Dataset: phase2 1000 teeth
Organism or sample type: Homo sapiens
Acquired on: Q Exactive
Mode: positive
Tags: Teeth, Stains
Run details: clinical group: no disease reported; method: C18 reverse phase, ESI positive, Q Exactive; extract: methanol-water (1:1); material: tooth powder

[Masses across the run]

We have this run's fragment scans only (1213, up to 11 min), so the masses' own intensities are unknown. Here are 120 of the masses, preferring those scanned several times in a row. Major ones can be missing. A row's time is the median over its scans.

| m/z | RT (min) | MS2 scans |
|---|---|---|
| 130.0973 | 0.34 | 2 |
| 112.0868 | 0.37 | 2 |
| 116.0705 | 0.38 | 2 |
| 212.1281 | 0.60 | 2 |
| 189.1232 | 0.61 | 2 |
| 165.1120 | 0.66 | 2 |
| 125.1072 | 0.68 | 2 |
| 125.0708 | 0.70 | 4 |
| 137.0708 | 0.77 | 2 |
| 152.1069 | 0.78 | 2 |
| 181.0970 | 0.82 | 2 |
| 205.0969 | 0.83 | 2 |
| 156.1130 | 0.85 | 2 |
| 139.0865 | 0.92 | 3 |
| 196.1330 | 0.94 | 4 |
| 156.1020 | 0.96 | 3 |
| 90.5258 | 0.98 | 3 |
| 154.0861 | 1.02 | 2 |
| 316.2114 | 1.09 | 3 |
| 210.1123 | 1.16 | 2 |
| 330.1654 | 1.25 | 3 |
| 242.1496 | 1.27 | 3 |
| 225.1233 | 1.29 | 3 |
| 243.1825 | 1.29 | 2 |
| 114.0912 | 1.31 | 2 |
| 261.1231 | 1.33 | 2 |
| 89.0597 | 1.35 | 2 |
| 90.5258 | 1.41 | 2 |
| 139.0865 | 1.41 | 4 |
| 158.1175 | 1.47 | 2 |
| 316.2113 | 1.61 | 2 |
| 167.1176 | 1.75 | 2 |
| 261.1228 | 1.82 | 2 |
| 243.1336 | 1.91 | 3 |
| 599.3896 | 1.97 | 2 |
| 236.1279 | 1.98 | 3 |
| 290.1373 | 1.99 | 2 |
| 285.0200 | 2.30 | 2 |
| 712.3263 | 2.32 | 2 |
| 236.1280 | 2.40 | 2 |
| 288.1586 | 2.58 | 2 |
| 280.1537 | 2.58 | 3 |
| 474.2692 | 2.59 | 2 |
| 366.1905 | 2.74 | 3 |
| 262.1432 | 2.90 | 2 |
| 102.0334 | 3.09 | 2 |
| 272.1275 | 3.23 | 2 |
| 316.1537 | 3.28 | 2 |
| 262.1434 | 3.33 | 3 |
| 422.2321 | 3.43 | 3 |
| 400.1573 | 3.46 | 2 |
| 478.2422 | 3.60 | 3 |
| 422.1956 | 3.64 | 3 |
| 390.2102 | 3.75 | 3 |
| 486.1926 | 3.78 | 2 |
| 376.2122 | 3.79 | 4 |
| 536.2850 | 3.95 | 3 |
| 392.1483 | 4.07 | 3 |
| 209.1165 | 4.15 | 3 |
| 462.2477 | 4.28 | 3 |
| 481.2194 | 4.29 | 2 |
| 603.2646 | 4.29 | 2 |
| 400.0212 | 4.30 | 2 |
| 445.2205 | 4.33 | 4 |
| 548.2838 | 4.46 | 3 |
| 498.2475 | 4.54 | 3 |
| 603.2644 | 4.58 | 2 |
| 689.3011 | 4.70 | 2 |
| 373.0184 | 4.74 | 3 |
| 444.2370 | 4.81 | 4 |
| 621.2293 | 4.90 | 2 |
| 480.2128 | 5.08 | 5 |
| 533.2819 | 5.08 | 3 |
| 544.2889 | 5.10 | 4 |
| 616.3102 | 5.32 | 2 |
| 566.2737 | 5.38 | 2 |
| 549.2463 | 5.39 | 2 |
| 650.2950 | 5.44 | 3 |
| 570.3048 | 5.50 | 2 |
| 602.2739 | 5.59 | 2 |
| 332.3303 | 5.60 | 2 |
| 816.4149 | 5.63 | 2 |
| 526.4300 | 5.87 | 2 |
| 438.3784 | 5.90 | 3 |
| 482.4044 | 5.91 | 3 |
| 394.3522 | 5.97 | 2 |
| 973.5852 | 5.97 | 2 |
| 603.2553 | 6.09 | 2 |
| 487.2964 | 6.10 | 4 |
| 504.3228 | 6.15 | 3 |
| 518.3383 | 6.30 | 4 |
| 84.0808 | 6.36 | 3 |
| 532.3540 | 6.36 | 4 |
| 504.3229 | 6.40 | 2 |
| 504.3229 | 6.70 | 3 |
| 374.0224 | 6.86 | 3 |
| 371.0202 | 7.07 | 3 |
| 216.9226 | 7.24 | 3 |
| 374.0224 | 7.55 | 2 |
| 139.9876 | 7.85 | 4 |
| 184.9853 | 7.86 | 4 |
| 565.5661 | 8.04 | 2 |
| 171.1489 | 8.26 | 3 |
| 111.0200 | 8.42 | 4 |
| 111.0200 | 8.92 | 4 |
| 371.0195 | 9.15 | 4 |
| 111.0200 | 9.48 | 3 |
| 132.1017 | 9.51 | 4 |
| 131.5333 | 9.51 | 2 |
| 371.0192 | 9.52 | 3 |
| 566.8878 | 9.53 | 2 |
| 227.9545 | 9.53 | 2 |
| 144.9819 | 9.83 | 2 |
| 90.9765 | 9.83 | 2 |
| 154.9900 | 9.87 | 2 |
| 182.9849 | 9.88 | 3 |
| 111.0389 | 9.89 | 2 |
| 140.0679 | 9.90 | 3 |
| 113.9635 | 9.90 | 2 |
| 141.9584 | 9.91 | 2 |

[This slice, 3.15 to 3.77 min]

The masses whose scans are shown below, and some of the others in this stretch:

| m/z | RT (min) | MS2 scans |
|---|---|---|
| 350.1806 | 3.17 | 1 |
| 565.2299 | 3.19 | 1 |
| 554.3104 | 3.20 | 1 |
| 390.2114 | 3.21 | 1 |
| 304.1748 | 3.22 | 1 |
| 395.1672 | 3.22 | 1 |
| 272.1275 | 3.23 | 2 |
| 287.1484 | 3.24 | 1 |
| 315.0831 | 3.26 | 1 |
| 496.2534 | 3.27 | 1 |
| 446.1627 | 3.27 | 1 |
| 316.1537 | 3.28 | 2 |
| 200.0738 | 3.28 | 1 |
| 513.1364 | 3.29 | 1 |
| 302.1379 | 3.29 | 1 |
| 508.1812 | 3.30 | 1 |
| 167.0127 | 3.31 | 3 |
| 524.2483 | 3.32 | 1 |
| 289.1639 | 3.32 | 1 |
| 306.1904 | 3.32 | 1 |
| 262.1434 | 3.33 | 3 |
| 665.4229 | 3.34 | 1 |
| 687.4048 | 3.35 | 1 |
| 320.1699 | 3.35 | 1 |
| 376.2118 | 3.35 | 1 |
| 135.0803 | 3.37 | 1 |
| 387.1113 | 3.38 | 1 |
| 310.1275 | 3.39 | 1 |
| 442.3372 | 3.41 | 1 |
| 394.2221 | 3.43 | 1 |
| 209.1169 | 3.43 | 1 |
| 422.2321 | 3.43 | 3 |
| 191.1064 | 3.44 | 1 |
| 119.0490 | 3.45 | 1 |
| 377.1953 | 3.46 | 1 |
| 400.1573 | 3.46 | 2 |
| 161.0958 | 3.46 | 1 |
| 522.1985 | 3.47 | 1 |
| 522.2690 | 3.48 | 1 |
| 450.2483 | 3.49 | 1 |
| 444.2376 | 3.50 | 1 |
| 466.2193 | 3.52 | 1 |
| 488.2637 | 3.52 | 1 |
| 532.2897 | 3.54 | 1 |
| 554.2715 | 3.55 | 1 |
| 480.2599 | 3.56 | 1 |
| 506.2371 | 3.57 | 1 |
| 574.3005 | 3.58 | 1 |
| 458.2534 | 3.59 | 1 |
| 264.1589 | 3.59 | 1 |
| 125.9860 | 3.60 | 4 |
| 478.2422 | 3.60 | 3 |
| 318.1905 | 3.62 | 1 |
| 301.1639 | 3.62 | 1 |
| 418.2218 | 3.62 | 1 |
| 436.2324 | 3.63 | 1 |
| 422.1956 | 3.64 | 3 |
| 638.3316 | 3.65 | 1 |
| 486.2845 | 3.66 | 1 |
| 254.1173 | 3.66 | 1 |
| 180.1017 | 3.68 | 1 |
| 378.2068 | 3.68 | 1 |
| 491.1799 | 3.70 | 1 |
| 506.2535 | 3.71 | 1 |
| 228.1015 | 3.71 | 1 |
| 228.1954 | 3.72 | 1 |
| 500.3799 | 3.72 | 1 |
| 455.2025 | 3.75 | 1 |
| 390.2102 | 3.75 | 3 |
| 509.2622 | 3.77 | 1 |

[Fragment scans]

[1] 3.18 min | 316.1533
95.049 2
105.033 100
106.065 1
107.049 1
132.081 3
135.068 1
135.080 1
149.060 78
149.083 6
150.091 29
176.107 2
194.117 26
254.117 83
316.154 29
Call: Ion C18H22NO4+, likely [M+H]+ of C18H21NO4; structure open.
Annotated peaks: 316.154 C18H22NO4+ precursor; 254.117 C16H16NO2+ loss of C2H6O2; 194.117 C11H16NO2+; 150.091 C9H12NO+; 149.060 C9H9O2+; 105.033 C7H5O+

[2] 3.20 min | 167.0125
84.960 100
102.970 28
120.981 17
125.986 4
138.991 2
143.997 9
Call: Likely inorganic or metal-containing ion.

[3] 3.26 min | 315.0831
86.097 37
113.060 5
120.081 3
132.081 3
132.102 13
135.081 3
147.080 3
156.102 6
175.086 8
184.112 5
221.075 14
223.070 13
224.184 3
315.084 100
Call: Low-mass fragments fit 156.102 C8H14NO2+, 135.081 C9H11O+, 113.060 C6H9O2+, 86.097 C5H12N+. Commonly read as 86.097 (leucine or isoleucine immonium), though other structures fit. No confident formula. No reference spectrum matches.

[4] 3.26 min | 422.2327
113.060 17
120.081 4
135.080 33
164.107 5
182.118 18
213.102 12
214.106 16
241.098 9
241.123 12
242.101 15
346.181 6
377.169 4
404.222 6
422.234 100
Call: Ion C26H32NO4+, likely [M+H]+ of C26H31NO4; structure open. A better scan would help confirm this.
Annotated peaks: 422.234 C26H32NO4+ precursor; 404.222 C26H30NO3+ loss of H2O; 346.181 C23H24NO2+ loss of C3H8O2; 241.123 C16H17O2+; 182.118 C10H16NO2+; 164.107 C10H14NO+; 135.080 C9H11O+; 120.081 C8H10N+; 113.060 C6H9O2+

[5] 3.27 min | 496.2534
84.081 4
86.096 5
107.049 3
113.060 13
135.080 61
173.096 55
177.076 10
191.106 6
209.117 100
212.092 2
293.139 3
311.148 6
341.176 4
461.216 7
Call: Ion C25H38NO9+, likely [M+NH4]+ of C25H34O9; structure open. Class: Benzene and substituted derivatives.
Annotated peaks: 461.216 C25H33O8+ loss of H2O + NH3; 311.148 C16H23O6+; 209.117 C12H17O3+; 191.106 C12H15O2+; 177.076 C7H13O5+; 173.096 C12H13O+; 135.080 C9H11O+; 113.060 C6H9O2+

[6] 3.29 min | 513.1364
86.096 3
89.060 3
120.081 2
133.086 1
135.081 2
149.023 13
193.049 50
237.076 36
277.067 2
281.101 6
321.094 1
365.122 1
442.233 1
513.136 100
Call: Ion C24H26NaO11+, likely [M+Na]+ of C24H26O11; structure open. Class: Carboxylic acids and derivatives.
Annotated peaks: 513.136 C24H26NaO11+ precursor; 281.101 C14H17O6+; 237.076 C12H13O5+; 193.049 C10H9O4+; 149.023 C8H5O3+; 89.060 C4H9O2+

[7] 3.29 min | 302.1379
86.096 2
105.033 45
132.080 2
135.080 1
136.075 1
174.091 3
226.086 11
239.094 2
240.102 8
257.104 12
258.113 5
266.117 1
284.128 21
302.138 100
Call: Ion C17H20NO4+, likely [M+H]+ of C17H19NO4; structure open.
Ranked candidates for C17H19NO4 [M+H]+: 0.12 O=C(Oc1ccc(N(CCO)CCO)cc1)c1ccccc1 (in silico); 0.88 not listed
Annotated peaks: 302.138 C17H20NO4+ precursor; 284.128 C17H18NO3+ loss of H2O; 258.113 C15H16NO3+ loss of C2H4O; 257.104 C15H15NO3+•; 240.102 C15H14NO2+ loss of C2H6O2; 226.086 C14H12NO2+ loss of C3H8O2; 174.091 C11H12NO+; 105.033 C7H5O+; 86.096 C5H12N+

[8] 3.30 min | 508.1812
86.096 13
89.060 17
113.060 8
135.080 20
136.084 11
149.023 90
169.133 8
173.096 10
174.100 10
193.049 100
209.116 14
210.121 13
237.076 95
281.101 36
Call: Appears at about the same time as scan 6, and together they fit one molecule, C24H26O11, as [M+Na]+ there and [M+NH4]+ here. So this ion is probably C24H30NO11+.
Annotated peaks: 281.101 C14H17O6+; 237.076 C12H13O5+; 209.116 C12H17O3+; 193.049 C10H9O4+; 173.096 C12H13O+; 149.023 C8H5O3+; 135.080 C9H11O+; 113.060 C6H9O2+; 89.060 C4H9O2+

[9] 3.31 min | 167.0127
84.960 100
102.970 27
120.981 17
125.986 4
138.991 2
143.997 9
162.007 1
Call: Likely inorganic or metal-containing ion.

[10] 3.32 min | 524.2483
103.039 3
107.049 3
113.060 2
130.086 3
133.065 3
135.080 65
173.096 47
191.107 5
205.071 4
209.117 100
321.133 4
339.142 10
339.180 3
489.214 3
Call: Ion C26H38NO10+, likely [M+NH4]+ of C26H34O10; structure open. Class: Benzene and substituted derivatives.
Annotated peaks: 339.142 C17H23O7+; 321.133 C17H21O6+; 209.117 C12H17O3+; 191.107 C12H15O2+; 173.096 C12H13O+; 135.080 C9H11O+

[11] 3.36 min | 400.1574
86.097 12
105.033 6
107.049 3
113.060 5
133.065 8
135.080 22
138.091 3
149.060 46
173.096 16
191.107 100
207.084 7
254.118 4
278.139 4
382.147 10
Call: Ranked ion formulas (unconfirmed): C22H26NO4S+, score 0.58; C18H26NO9+, score 0.41. Under C22H26NO4S+: fragment formulas: 382.147 C22H24NO3S+, 278.139 C15H20NO4+, 254.118 C16H16NO2+, 207.084 C12H15OS+, 191.107 C12H15O2+, 173.096 C12H13O+, 149.060 C9H9O2+, 135.080 C9H11O+, 133.065 C9H9O+, 113.060 C6H9O2+, 105.033 C7H5O+, 86.097 C5H12N+. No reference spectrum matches.

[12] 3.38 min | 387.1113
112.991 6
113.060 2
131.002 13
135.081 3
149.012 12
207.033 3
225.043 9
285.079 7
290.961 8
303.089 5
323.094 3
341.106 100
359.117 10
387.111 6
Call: Tentative composition C18H19N4O4S+.
Annotated peaks: 387.111 C18H19N4O4S+ precursor; 359.117 C17H19N4O3S+ loss of CO; 341.106 C17H17N4O2S+ loss of CH2O2; 303.089 C14H15N4O2S+ loss of C4H4O2; 285.079 C14H13N4OS+

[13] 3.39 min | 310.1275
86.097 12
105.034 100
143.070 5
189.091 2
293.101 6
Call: Composition C15H20NO6+; not identified further.
Annotated peaks: 293.101 C15H17O6+ loss of NH3; 143.070 C7H11O3+; 105.034 C7H5O+; 86.097 C5H12N+

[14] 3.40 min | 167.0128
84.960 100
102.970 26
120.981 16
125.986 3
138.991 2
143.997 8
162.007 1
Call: Likely inorganic or metal-containing ion.

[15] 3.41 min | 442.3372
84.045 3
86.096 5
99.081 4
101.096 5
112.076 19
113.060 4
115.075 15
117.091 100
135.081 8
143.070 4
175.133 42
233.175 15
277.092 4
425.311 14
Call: [M+NH4]+ of C21H44O8, probably PPG (7), CC(O)COC(C)COC(C)COC(C)COC(C)COC(C)COC(C)CO. Class: Organooxygen compounds.
Ranked candidates for C21H44O8 [M+NH4]+: 0.74 PPG (7), CC(O)COC(C)COC(C)COC(C)COC(C)COC(C)COC(C)CO; 0.04 CC(O)COCC(C)OCC(C)OCC(C)OCC(C)OCC(C)OCC(C)O; 0.22 not listed
Annotated peaks: 425.311 C21H45O8+ loss of NH3; 233.175 C12H25O4+; 175.133 C9H19O3+; 135.081 C9H11O+; 117.091 C6H13O2+; 115.075 C6H11O2+; 101.096 C6H13O+; 99.081 C6H11O+

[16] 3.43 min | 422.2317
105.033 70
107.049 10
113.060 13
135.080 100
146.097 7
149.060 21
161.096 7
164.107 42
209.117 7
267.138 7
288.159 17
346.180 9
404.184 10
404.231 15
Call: Ranked ion formulas (unconfirmed): C26H32NO4+, score 0.76. If right, neutral C26H31NO4, [M+H]+. Under C26H32NO4+: assigned product ions: 346.180 C23H24NO2+, 288.159 C17H22NO3+, 267.138 C18H19O2+, 209.117 C12H17O3+, 164.107 C10H14NO+, 161.096 C11H13O+, 149.060 C9H9O2+, 146.097 C10H12N+, 135.080 C9H11O+, 113.060 C6H9O2+, 107.049 C7H7O+, 105.033 C7H5O+. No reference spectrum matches.

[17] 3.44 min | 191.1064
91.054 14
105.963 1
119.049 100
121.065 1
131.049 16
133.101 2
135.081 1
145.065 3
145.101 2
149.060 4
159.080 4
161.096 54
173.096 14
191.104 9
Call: Composition C12H15O2+; not identified further.
Annotated peaks: 173.096 C12H13O+ loss of H2O; 161.096 C11H13O+ loss of CH2O; 159.080 C11H11O+ loss of CH4O; 131.049 C9H7O+ loss of C3H8O; 119.049 C8H7O+ loss of C4H8O; 91.054 C7H7+

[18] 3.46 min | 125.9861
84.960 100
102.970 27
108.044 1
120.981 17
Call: Likely calcium adduct ion: CaC3H4NO2+.

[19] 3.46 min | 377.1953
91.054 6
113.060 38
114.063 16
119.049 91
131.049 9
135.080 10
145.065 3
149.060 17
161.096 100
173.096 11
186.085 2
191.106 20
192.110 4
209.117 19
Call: [M+H]+ of C21H28O6; a weak lead is Bisphenol A bis(2,3-dihydroxypropyl) ether, CC(C)(c1ccc(OCC(O)CO)cc1)c1ccc(OCC(O)CO)cc1 or something close to it. Class: Benzene and substituted derivatives.
Ranked candidates for C21H28O6 [M+H]+: 0.40 Bisphenol A bis(2,3-dihydroxypropyl) ether, CC(C)(c1ccc(OCC(O)CO)cc1)c1ccc(OCC(O)CO)cc1; 0.08 CC(C)(c1ccccc1OCC(O)CO)c1ccccc1OCC(O)CO; 0.03 CC(C)(c1ccc(OCCOCO)cc1)c1ccc(OCCOCO)cc1; 0.03 CC(C)(c1ccc(O)c(CC(O)CO)c1)c1ccc(O)c(CC(O)CO)c1; 0.46 not listed
Annotated peaks: 209.117 C12H17O3+; 191.106 C12H15O2+; 173.096 C12H13O+; 161.096 C11H13O+; 149.060 C9H9O2+; 135.080 C9H11O+; 131.049 C9H7O+; 119.049 C8H7O+; 113.060 C6H9O2+; 91.054 C7H7+

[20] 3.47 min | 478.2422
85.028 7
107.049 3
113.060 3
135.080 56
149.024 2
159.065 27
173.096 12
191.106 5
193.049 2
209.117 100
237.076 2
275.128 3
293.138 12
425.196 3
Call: Ion C25H36NO8+, likely [M+NH4]+ of C25H32O8; structure open. Class: Benzene and substituted derivatives.
Annotated peaks: 293.138 C16H21O5+; 209.117 C12H17O3+; 191.106 C12H15O2+; 173.096 C12H13O+; 159.065 C7H11O4+; 135.080 C9H11O+; 85.028 C4H5O2+

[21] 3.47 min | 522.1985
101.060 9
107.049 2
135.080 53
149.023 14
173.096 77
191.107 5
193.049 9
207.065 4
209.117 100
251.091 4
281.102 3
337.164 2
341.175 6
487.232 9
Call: Low-mass fragments fit 135.080 C9H11O+, 101.060 C5H9O2+. Ranked ion formulas (unconfirmed): C25H32NO11+, score 0.11. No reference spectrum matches.

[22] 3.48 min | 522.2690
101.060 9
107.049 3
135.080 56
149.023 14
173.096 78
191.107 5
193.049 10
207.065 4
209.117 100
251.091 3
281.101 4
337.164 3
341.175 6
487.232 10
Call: Tentative composition C27H40NO9+.
Annotated peaks: 487.232 C27H35O8+ loss of H2O + NH3; 341.175 C21H25O4+; 209.117 C12H17O3+; 193.049 C10H9O4+; 191.107 C12H15O2+; 173.096 C12H13O+; 149.023 C8H5O3+; 135.080 C9H11O+; 101.060 C5H9O2+

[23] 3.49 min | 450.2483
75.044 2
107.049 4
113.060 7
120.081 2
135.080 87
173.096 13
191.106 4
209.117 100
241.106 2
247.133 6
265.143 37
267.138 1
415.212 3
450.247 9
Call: Ion C24H36NO7+, likely [M+NH4]+ of C24H32O7; structure open.
Annotated peaks: 450.247 C24H36NO7+ precursor; 265.143 C15H21O4+; 247.133 C15H19O3+; 209.117 C12H17O3+; 173.096 C12H13O+; 135.080 C9H11O+; 113.060 C6H9O2+; 107.049 C7H7O+

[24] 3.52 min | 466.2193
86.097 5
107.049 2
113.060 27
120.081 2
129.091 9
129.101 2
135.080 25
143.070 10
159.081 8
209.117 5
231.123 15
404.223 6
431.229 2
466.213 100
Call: Low-mass fragments fit 143.070 C7H11O3+, 135.080 C9H11O+, 129.091 C7H13O2+, 120.081 C8H10N+, 113.060 C6H9O2+, 107.049 C7H7O+, 86.097 C5H12N+. Commonly read as 86.097 (leucine or isoleucine immonium), though other structures fit. Ranked ion formulas (unconfirmed): C27H32NO6+, score 0.11. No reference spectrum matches.

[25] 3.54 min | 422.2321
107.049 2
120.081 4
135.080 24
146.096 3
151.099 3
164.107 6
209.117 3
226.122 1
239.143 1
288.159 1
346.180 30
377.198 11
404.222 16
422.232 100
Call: Composition C26H32NO4+; not identified further.
Annotated peaks: 422.232 C26H32NO4+ precursor; 404.222 C26H30NO3+ loss of H2O; 377.198 C24H27NO3+•; 346.180 C23H24NO2+ loss of C3H8O2; 288.159 C17H22NO3+; 239.143 C17H19O+; 226.122 C15H16NO+; 209.117 C12H17O3+; 164.107 C10H14NO+; 146.096 C10H12N+; 135.080 C9H11O+; 120.081 C8H10N+; 107.049 C7H7O+

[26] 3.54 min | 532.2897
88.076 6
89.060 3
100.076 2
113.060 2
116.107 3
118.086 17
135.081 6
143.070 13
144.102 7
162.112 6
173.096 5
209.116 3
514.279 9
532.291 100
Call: Ion C29H42NO8+, likely [M+H]+ of C29H41NO8; structure open. Class: Benzene and substituted derivatives.
Annotated peaks: 532.291 C29H42NO8+ precursor; 514.279 C29H40NO7+ loss of H2O; 209.116 C12H17O3+; 173.096 C12H13O+; 162.112 C7H16NO3+; 144.102 C7H14NO2+; 143.070 C7H11O3+; 135.081 C9H11O+; 118.086 C5H12NO2+; 116.107 C6H14NO+; 113.060 C6H9O2+; 100.076 C5H10NO+; 88.076 C4H10NO+

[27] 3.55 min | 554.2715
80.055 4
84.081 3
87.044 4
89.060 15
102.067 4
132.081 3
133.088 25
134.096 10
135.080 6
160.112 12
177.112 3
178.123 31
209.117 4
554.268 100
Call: Comes out with scan 26, and together they fit one molecule, C29H41NO8, as [M+H]+ there and [M+Na]+ here. That would make the ion C29H41NNaO8+.
Annotated peaks: 554.268 C29H41NNaO8+ precursor; 209.117 C12H17O3+; 178.123 C11H16NO+; 160.112 C11H14N+; 135.080 C9H11O+; 134.096 C9H12N+; 132.081 C9H10N+; 87.044 C4H7O2+; 84.081 C5H10N+

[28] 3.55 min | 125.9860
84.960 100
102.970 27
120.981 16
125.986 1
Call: Likely calcium adduct ion: CaC3H4NO2+.

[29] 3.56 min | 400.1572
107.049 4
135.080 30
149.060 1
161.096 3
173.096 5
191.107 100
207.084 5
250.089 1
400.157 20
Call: Tentative composition C22H26NO4S+. Class: Benzene and substituted derivatives.
Annotated peaks: 400.157 C22H26NO4S+ precursor; 207.084 C12H15OS+; 191.107 C12H15O2+; 173.096 C12H13O+; 135.080 C9H11O+; 107.049 C7H7O+

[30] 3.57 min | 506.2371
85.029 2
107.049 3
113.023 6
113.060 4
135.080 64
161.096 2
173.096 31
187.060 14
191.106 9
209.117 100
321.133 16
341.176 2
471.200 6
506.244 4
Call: Ranked ion formulas (unconfirmed): C26H36NO9+, score 0.80. Under C26H36NO9+: peaks explained: 471.200 C26H31O8+, 321.133 C17H21O6+, 209.117 C12H17O3+, 191.106 C12H15O2+, 187.060 C8H11O5+, 173.096 C12H13O+, 135.080 C9H11O+, 113.023 C5H5O3+. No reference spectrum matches.

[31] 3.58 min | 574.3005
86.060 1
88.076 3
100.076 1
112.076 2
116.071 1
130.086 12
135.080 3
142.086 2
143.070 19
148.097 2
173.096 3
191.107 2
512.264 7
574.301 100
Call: Ranked ion formulas (unconfirmed): C31H44NO9+, score 0.80. Under C31H44NO9+: fragments: 512.264 C29H38NO7+, 191.107 C12H15O2+, 173.096 C12H13O+, 148.097 C6H14NO3+, 143.070 C7H11O3+, 142.086 C7H12NO2+, 135.080 C9H11O+, 130.086 C6H12NO2+, 116.071 C5H10NO2+, 112.076 C6H10NO+, 100.076 C5H10NO+, 88.076 C4H10NO+, 86.060 C4H8NO+. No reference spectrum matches.

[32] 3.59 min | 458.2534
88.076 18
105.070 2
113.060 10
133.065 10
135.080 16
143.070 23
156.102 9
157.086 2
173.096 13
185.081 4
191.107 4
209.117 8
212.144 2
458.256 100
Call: Ranked ion formulas (unconfirmed): C26H36NO6+, score 0.89. If right, neutral C26H35NO6, [M+H]+. Under C26H36NO6+: fragments: 212.144 C15H18N+, 209.117 C12H17O3+, 191.107 C12H15O2+, 185.081 C9H13O4+, 173.096 C12H13O+, 157.086 C8H13O3+, 156.102 C8H14NO2+, 143.070 C7H11O3+, 135.080 C9H11O+, 133.065 C9H9O+, 113.060 C6H9O2+, 105.070 C8H9+, 88.076 C4H10NO+. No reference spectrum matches.

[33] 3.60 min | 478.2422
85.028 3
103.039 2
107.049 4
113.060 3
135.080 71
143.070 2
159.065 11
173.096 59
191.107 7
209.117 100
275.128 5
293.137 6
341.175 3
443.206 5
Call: Ion C25H36NO8+, likely [M+NH4]+ of C25H32O8; structure open. Class: Benzene and substituted derivatives.
Annotated peaks: 443.206 C25H31O7+ loss of H2O + NH3; 293.137 C16H21O5+; 275.128 C16H19O4+; 209.117 C12H17O3+; 191.107 C12H15O2+; 173.096 C12H13O+; 159.065 C7H11O4+; 135.080 C9H11O+; 107.049 C7H7O+

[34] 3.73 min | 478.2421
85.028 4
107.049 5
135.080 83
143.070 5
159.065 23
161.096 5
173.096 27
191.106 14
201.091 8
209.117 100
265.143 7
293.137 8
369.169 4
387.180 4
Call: Ion C25H36NO8+, likely [M+NH4]+ of C25H32O8; structure open. Class: Benzene and substituted derivatives.
Annotated peaks: 293.137 C16H21O5+; 265.143 C15H21O4+; 209.117 C12H17O3+; 201.091 C13H13O2+; 191.106 C12H15O2+; 173.096 C12H13O+; 161.096 C11H13O+; 159.065 C7H11O4+; 143.070 C7H11O3+; 135.080 C9H11O+; 107.049 C7H7O+; 85.028 C4H5O2+

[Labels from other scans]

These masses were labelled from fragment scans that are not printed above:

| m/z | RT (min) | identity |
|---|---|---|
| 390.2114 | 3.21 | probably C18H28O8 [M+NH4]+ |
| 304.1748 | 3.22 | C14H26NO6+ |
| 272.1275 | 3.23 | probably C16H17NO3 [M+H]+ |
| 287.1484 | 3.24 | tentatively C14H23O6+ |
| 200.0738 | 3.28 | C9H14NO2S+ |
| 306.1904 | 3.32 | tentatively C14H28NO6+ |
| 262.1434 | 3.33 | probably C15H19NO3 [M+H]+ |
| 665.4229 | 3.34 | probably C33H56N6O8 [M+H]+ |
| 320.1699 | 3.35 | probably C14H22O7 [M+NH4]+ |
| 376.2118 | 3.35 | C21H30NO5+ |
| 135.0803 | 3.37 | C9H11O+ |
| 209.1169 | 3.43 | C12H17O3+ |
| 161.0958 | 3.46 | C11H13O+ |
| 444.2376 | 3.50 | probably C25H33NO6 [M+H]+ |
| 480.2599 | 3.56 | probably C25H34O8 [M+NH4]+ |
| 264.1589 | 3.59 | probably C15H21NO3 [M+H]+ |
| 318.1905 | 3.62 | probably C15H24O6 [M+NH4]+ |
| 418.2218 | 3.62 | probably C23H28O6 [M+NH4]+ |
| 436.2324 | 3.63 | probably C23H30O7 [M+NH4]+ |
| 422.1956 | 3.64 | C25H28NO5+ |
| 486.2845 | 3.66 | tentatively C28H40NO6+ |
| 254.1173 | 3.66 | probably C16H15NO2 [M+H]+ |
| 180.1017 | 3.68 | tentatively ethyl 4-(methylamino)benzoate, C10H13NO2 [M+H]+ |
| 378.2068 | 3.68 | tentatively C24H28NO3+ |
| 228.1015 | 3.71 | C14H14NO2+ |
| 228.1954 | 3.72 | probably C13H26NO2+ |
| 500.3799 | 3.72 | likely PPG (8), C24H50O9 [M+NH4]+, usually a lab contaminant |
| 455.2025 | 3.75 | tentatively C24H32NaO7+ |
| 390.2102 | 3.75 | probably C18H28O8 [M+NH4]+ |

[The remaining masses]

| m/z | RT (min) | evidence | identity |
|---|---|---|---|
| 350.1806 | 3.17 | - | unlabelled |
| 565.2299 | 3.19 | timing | probably [2M+Na]+ of the molecule that gives 272.1275 (C16H17NO3) |
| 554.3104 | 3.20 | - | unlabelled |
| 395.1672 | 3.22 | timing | probably [M+Na]+ of the molecule that gives 390.2114 (C18H28O8) |
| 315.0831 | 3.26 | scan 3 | unlabelled |
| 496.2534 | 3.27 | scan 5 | probably C25H34O9 [M+NH4]+ |
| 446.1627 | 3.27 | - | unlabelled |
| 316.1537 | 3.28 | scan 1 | probably C18H21NO4 [M+H]+ |
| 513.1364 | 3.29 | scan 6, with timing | probably [M+Na]+ of the molecule that gives 508.1812 (C24H26O11) |
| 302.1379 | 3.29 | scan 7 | probably C17H19NO4 [M+H]+ |
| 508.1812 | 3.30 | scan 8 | probably C24H26O11 [M+NH4]+ |
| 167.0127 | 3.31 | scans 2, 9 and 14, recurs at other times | probably an inorganic or metal-containing ion (perhaps background, or a peak's tail) |
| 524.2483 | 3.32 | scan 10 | probably C26H34O10 [M+NH4]+ |
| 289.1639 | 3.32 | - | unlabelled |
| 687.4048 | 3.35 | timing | probably [M+Na]+ of the molecule that gives 665.4229 (C33H56N6O8) |
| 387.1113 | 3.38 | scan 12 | tentatively C18H19N4O4S+ |
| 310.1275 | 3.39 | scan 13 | C15H20NO6+ |
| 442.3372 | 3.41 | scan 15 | likely PPG (7), C21H44O8 [M+NH4]+, usually a lab contaminant |
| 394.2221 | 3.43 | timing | probably [M+NH4]+ of the molecule that gives 377.1953 (tentatively Bisphenol A bis(2,3-dihydroxypropyl) ether or an isomer), usually a lab contaminant |
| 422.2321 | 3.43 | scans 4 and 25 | probably C26H31NO4 [M+H]+ |
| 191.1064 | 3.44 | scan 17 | C12H15O2+ |
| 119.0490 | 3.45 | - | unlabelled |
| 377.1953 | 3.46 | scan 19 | tentatively Bisphenol A bis(2,3-dihydroxypropyl) ether or an isomer, C21H28O6 [M+H]+, usually a lab contaminant |
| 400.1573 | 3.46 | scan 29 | tentatively C22H26NO4S+ |
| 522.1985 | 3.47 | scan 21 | unlabelled |
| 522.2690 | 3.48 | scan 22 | tentatively C27H40NO9+ |
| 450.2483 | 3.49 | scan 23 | probably C24H32O7 [M+NH4]+ |
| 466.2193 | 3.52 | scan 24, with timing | probably [M+Na]+ of the molecule that gives 444.2376 (C25H33NO6) |
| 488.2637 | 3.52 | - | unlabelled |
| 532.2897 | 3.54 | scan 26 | probably C29H41NO8 [M+H]+ |
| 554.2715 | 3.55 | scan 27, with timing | probably [M+Na]+ of the molecule that gives 532.2897 (C29H41NO8) |
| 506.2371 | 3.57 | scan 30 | unlabelled |
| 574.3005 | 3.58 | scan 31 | unlabelled |
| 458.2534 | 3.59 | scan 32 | unlabelled |
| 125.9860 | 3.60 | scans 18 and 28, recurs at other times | probably a calcium adduct ion (perhaps background, or a peak's tail) |
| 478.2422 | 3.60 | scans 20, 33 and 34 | probably C25H32O8 [M+NH4]+ |
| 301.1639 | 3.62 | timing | probably [M+H]+ of the molecule that gives 318.1905 (C15H24O6) |
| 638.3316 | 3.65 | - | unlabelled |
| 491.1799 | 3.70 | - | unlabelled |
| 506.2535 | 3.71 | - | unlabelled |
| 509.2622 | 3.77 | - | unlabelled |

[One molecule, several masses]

- At 3.21 min, 2 masses probably come from one molecule, C18H28O8: 390.2114 [M+NH4]+ and 395.1672 [M+Na]+.
- At 3.23 min, 2 masses probably come from one molecule, C16H17NO3: 272.1275 [M+H]+ and 565.2299 [2M+Na]+.
- At 3.30 min, 2 masses probably come from one molecule, C24H26O11: 508.1812 [M+NH4]+ and 513.1364 [M+Na]+.
- At 3.34 min, 2 masses probably come from one molecule, C33H56N6O8: 665.4229 [M+H]+ and 687.4048 [M+Na]+.
- At 3.46 min, 2 masses probably come from one molecule, tentatively Bisphenol A bis(2,3-dihydroxypropyl) ether or an isomer (C21H28O6), usually a lab contaminant: 377.1953 [M+H]+ and 394.2221 [M+NH4]+.
- At 3.50 min, 2 masses probably come from one molecule, C25H33NO6: 444.2376 [M+H]+ and 466.2193 [M+Na]+.
- At 3.54 min, 2 masses probably come from one molecule, C29H41NO8: 532.2897 [M+H]+ and 554.2715 [M+Na]+.
- At 3.62 min, 2 masses probably come from one molecule, C15H24O6: 318.1905 [M+NH4]+ and 301.1639 [M+H]+.